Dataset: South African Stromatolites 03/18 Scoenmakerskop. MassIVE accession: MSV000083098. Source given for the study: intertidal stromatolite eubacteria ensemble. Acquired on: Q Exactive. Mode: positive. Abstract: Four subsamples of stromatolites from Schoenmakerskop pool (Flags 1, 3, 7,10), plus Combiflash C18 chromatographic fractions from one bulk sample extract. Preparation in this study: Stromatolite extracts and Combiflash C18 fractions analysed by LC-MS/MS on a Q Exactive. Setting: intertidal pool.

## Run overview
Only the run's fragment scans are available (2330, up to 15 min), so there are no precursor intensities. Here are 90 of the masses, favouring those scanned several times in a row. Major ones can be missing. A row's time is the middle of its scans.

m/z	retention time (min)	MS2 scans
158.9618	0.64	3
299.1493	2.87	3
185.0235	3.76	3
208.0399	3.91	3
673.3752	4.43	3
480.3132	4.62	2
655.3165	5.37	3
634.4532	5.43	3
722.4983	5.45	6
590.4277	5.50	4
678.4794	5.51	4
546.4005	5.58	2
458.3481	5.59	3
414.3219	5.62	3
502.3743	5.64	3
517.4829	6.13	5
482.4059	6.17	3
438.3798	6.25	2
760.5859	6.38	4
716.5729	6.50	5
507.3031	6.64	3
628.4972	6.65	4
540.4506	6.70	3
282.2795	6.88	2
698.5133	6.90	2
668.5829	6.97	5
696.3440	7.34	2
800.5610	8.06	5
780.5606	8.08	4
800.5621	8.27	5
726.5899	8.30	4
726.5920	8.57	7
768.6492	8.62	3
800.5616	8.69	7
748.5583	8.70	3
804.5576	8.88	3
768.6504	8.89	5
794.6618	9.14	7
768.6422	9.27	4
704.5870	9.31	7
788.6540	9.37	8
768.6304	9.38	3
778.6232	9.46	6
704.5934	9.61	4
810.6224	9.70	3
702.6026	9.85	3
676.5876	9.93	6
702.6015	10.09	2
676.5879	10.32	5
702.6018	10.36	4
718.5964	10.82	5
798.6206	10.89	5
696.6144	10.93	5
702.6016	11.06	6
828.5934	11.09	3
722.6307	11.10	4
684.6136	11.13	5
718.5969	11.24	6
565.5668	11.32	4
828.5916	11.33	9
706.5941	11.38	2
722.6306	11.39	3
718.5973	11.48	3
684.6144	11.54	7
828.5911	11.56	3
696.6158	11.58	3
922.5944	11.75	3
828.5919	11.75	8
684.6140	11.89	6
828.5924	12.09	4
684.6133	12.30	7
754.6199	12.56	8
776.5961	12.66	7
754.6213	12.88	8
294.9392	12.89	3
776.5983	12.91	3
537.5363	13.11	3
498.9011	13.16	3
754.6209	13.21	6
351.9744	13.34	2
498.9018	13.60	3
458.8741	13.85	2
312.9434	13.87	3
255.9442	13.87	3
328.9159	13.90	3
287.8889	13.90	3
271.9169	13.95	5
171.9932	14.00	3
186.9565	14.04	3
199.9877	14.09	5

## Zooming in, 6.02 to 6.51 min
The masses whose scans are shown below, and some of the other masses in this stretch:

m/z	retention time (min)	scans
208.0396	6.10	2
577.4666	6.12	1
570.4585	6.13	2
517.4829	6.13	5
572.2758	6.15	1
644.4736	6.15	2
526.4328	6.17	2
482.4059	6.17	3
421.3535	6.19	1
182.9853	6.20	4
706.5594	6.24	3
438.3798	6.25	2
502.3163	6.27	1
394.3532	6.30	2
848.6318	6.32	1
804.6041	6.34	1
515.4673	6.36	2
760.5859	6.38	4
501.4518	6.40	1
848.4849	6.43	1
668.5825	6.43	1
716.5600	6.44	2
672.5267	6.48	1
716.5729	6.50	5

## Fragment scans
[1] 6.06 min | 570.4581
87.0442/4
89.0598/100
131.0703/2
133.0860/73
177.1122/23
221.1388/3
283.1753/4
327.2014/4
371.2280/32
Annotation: C29H64NO9+; most likely C29H60O9 as [M+NH4]+. No structure assigned. Likely class: Organooxygen compounds.
Peak assignments:
- 87.0442: C4H7O2+
- 89.0598: C4H9O2+
- 133.0860: C6H13O3+
- 177.1122: C8H17O4+
- 327.2014: C14H31O8+
- 371.2280: C16H35O9+
Possible structures for C29H60O9 [M+NH4]+ (probability):
- 0.26 CCCCCCCCCCCC(C)OCCOCCOCCOCCOCCOCCOCCOCCO
- 0.14 CCCCCCCCCCCCCOCCOCCOCCOCCOCCOCCOCCOCCO
- 0.04 CCCCCCCCCCC(CC)OCCOCCOCCOCCOCCOCCOCCOCCO (in silico)
- 0.03 CCCCCCC(CCCCCC)OCCOCCOCCOCCOCCOCCOCCOCCO (in silico)
- 0.53 none of these

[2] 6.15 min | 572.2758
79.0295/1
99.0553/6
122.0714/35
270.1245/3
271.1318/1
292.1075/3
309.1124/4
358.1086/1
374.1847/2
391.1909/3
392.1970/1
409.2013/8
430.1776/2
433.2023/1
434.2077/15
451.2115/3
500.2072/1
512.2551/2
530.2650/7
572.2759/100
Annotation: Ion formula probably C33H38N3O6+.
Peak assignments:
- 99.0553: C4H7N2O+
- 122.0714: C6H8N3+
- 270.1245: C15H16N3O2+
- 292.1075: C17H14N3O2+
- 309.1124: C19H17O4+
- 391.1909: C25H27O4+
- 409.2013: C25H29O5+
- 430.1776: C25H24N3O4+
- 433.2023: C27H29O5+
- 434.2077: C25H28N3O4+
- 451.2115: C27H31O6+
- 512.2551: C31H34N3O4+ (C2H4O2 lost)
- 530.2650: C31H36N3O5+ (C2H2O lost)
- 572.2759: C33H38N3O6+ (precursor)

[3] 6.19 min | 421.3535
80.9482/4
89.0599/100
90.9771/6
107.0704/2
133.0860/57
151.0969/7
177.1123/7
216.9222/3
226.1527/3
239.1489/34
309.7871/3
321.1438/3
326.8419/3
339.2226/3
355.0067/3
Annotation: C23H49O6+; most likely C23H48O6 as [M+H]+. No structure assigned. Likely class: Organooxygen compounds.
Peak assignments:
- 151.0969: C6H15O4+
- 239.1489: C10H23O6+
Possible structures for C23H48O6 [M+H]+ (probability):
- 0.16 2-[2-[2-[2-(2-tridecoxyethoxy)ethoxy]ethoxy]ethoxy]ethanol, CCCCCCCCCCCCCOCCOCCOCCOCCOCCO
- 0.08 CCCCCCCCCCCC(C)OCCOCCOCCOCCOCCO (in silico)
- 0.76 none of these

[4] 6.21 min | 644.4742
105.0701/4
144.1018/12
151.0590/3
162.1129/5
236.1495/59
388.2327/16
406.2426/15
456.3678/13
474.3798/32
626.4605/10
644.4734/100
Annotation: Ion formula probably C35H66NO9+.
Peak assignments:
- 105.0701: C8H9+
- 144.1018: C7H14NO2+
- 162.1129: C7H16NO3+
- 236.1495: C10H22NO5+
- 388.2327: C19H34NO7+
- 406.2426: C19H36NO8+
- 456.3678: C26H50NO5+
- 474.3798: C26H52NO6+
- 644.4734: C35H66NO9+ (precursor)

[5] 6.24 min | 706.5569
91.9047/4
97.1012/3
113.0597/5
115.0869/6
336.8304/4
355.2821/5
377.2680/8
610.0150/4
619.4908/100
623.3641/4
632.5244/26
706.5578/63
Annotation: Ion formula probably C40H77NNaO7+.
Peak assignments:
- 113.0597: C6H9O2+
- 355.2821: C19H40NaO4+
- 619.4908: C36H68NaO6+ (C4H9NO lost)
- 706.5578: C40H77NNaO7+ (precursor)

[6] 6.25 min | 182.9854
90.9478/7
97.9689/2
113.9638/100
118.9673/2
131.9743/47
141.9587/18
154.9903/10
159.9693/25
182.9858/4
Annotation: Reads as inorganic or metal-containing ion.

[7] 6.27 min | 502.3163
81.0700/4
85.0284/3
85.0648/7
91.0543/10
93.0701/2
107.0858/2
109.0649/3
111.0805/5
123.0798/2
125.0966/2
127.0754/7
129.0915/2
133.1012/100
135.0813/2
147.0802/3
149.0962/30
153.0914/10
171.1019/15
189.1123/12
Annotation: C29H40O6, [M+NH4]+: CCCc1ccc(C2OC(C(O)CO)C3OC(c4ccc(CCC)cc4)OC(CCC)C3O2)cc1 or an isomer (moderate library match). Belongs to Benzenoids / Benzene and substituted derivatives.
Peak assignments:
- 85.0648: C5H9O+
- 91.0543: C7H7+
- 109.0649: C7H9O+
- 133.1012: C10H13+
- 147.0802: C10H11O+
- 149.0962: C10H13O+
- 153.0914: C9H13O2+
- 171.1019: C9H15O3+
- 189.1123: C9H17O4+

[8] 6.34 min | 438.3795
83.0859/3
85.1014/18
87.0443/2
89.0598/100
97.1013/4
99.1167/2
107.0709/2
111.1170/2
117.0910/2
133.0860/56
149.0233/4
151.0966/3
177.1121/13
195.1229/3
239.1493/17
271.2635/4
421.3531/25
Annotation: Elutes with scan 3, and the two masses fit one molecule, C23H48O6, as [M+H]+ there and [M+NH4]+ here. That would make the ion C23H52NO6+.
Peak assignments:
- 85.1014: C6H13+
- 239.1493: C10H23O6+
- 421.3531: C23H49O6+ (NH3 lost)

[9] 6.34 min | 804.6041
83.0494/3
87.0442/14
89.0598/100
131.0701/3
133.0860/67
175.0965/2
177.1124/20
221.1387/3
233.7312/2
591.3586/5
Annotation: Ion formula probably C40H86NO14+. Likely class: Organooxygen compounds.
Peak assignments:
- 87.0442: C4H7O2+
- 89.0598: C4H9O2+
- 133.0860: C6H13O3+
- 177.1124: C8H17O4+
- 591.3586: C26H55O14+
Possible structures for C40H82O14 [M+NH4]+ (probability):
- 0.42 CCCCCCCCCCCCCCOCCOCCOCCOCCOCCOCCOCCOCCOCCOCCOCCOCCOCCO
- 0.58 none of these

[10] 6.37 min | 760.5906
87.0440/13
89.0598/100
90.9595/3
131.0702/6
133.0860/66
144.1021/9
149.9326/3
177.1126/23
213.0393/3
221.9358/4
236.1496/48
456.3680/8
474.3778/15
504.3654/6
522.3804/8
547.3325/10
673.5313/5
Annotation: By mass alone: 144.1021 C7H14NO2+, 133.0860 C6H13O3+, 131.0702 C6H11O3+, 89.0598 C4H9O2+, 87.0440 C4H7O2+.

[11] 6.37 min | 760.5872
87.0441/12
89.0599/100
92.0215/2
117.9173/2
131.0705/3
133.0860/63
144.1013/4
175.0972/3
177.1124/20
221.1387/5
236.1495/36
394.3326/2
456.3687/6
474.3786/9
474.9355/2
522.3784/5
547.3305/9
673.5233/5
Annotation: By mass alone: 133.0860 C6H13O3+, 89.0599 C4H9O2+, 87.0441 C4H7O2+.

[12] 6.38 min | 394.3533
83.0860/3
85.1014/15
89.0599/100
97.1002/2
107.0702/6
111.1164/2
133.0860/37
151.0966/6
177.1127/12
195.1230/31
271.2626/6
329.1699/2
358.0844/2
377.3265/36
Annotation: C21H48NO5+; most likely C21H44O5 as [M+NH4]+. No structure assigned. Likely class: Organooxygen compounds.
Peak assignments:
- 85.1014: C6H13+
- 107.0702: C4H11O3+
- 151.0966: C6H15O4+
- 195.1230: C8H19O5+
- 377.3265: C21H45O5+ (NH3 lost)
Possible structures for C21H44O5 [M+NH4]+ (probability):
- 0.13 2-[2-[2-(2-tridecoxyethoxy)ethoxy]ethoxy]ethanol, CCCCCCCCCCCCCOCCOCCOCCOCCO
- 0.06 2-[2-[2-(2-tridecan-7-yloxyethoxy)ethoxy]ethoxy]ethanol, CCCCCCC(CCCCCC)OCCOCCOCCOCCO
- 0.04 CCCCCCCCCCCC(C)OCCOCCOCCOCCO (in silico)
- 0.77 none of these

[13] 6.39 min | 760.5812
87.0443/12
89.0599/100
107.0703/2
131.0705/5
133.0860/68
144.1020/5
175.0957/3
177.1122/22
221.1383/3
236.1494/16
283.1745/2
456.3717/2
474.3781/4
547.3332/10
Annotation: C38H82NO13+; most likely C38H78O13 as [M+NH4]+. No structure assigned. Likely class: Organooxygen compounds.
Peak assignments:
- 87.0443: C4H7O2+
- 89.0599: C4H9O2+
- 131.0705: C6H11O3+
- 133.0860: C6H13O3+
- 177.1122: C8H17O4+
- 236.1494: C10H22NO5+
- 547.3332: C24H51O13+
Possible structures for C38H78O13 [M+NH4]+ (probability):
- 0.36 CCCCCCCCCCCCCCOCCOCCOCCOCCOCCOCCOCCOCCOCCOCCOCCOCCO
- 0.03 CCCCCCCCCCCCC(C)OCCOCCOCCOCCOCCOCCOCCOCCOCCOCCOCCOCCO (in silico)
- 0.61 none of these

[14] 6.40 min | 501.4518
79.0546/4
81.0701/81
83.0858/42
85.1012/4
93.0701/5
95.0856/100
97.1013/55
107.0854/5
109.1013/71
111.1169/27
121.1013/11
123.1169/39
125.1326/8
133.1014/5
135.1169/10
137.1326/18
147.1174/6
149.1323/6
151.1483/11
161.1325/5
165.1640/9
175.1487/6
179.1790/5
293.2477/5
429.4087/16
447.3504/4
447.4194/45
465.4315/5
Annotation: C30H61O5+; most likely C30H60O5 as [M+H]+. No structure assigned.
Peak assignments:
- 81.0701: C6H9+
- 83.0858: C6H11+
- 85.1012: C6H13+
- 93.0701: C7H9+
- 95.0856: C7H11+
- 97.1013: C7H13+
- 107.0854: C8H11+
- 109.1013: C8H13+
- 111.1169: C8H15+
- 121.1013: C9H13+
- 123.1169: C9H15+
- 125.1326: C9H17+
- 133.1014: C10H13+
- 135.1169: C10H15+
- 137.1326: C10H17+
- 147.1174: C11H15+
- 149.1323: C11H17+
- 151.1483: C11H19+
- 161.1325: C12H17+
- 165.1640: C12H21+
- 175.1487: C13H19+
- 179.1790: C13H23+
- 429.4087: C30H53O+
- 447.4194: C30H55O2+ (3 H2O lost)
- 465.4315: C30H57O3+ (2 H2O lost)
Possible structures for C30H60O5 [M+H]+ (probability):
- 0.06 15,28,30-trihydroxytriacontanoic acid, O=C(O)CCCCCCCCCCCCCC(O)CCCCCCCCCCCCC(O)CCO
- 0.04 2-[2,2,3,3-tetrakis(2-hydroxyethyl)cycloicosyl]ethanol, OCCC1CCCCCCCCCCCCCCCCCC(CCO)(CCO)C1(CCO)CCO
- 0.90 none of these

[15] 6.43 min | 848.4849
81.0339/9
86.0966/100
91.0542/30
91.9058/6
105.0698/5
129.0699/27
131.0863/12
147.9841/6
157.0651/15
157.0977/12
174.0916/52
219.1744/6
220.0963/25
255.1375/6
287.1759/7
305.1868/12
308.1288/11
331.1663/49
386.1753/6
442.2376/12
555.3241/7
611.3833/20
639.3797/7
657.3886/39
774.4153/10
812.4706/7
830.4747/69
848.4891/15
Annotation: Neutral losses: H2O to 830.4747. By mass alone: 157.0977 C7H13N2O2+, 131.0863 C10H11+, 129.0699 C10H9+, 91.0542 C7H7+, 86.0966 C5H12N+, 81.0339 C5H5O+.

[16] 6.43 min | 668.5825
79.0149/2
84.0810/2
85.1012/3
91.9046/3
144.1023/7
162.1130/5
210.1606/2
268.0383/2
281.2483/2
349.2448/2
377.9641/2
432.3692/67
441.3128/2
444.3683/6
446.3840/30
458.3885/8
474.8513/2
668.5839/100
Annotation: Ion formula probably C40H78NO6+.
Peak assignments:
- 85.1012: C6H13+
- 144.1023: C7H14NO2+
- 162.1130: C7H16NO3+
- 432.3692: C24H50NO5+
- 444.3683: C25H50NO5+
- 446.3840: C25H52NO5+
- 668.5839: C40H78NO6+ (precursor)

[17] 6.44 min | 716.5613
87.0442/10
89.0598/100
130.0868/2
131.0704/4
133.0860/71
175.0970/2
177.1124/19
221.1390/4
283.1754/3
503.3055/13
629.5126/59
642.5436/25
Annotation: By mass alone: 133.0860 C6H13O3+, 89.0598 C4H9O2+, 87.0442 C4H7O2+.

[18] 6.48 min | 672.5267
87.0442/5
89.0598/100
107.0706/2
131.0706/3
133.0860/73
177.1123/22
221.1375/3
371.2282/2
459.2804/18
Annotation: C34H74NO11+; most likely C34H70O11 as [M+NH4]+. No structure assigned. Likely class: Organooxygen compounds.
Peak assignments:
- 87.0442: C4H7O2+
- 89.0598: C4H9O2+
- 133.0860: C6H13O3+
- 177.1123: C8H17O4+
- 459.2804: C20H43O11+
Possible structures for C34H70O11 [M+NH4]+ (probability):
- 0.28 CCCCCCCCCCCCCCOCCOCCOCCOCCOCCOCCOCCOCCOCCOCCO
- 0.05 CCCCCCCCCCCCC(C)OCCOCCOCCOCCOCCOCCOCCOCCOCCOCCO (in silico)
- 0.67 none of these

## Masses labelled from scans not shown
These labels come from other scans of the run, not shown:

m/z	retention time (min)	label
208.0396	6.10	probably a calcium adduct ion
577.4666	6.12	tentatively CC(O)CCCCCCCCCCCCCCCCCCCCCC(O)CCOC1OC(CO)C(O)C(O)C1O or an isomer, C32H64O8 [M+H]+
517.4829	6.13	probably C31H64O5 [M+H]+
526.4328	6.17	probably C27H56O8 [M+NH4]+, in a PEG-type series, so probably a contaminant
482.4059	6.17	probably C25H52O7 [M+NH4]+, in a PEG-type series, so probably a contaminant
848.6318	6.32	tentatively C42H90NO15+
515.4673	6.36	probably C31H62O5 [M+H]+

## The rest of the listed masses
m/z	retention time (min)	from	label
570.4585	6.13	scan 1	probably C29H60O9 [M+NH4]+, in a PEG-type series, so probably a contaminant
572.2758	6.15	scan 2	tentatively C33H38N3O6+
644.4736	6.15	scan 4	tentatively C35H66NO9+
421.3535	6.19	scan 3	probably C23H48O6 [M+H]+
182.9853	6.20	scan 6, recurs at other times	probably an inorganic or metal-containing ion (perhaps background, or a peak's tail)
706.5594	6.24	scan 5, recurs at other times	tentatively C40H77NNaO7+ (perhaps background, or a peak's tail)
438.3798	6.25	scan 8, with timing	probably [M+NH4]+ of the molecule that gives 421.3535 (C23H48O6)
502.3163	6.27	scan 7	tentatively CCCc1ccc(C2OC(C(O)CO)C3OC(c4ccc(CCC)cc4)OC(CCC)C3O2)cc1 or an isomer, C29H40O6 [M+NH4]+
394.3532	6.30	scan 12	probably C21H44O5 [M+NH4]+, in a PEG-type series, so probably a contaminant
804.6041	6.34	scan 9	tentatively C40H86NO14+
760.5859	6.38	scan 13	probably C38H78O13 [M+NH4]+
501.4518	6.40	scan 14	probably C30H60O5 [M+H]+
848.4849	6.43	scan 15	no label
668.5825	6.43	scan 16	tentatively C40H78NO6+
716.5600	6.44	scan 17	no label
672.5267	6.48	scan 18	probably C34H70O11 [M+NH4]+
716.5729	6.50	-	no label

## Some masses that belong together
- At 6.19 min, 2 masses probably come from one molecule, C23H48O6: 421.3535 [M+H]+ and 438.3798 [M+NH4]+.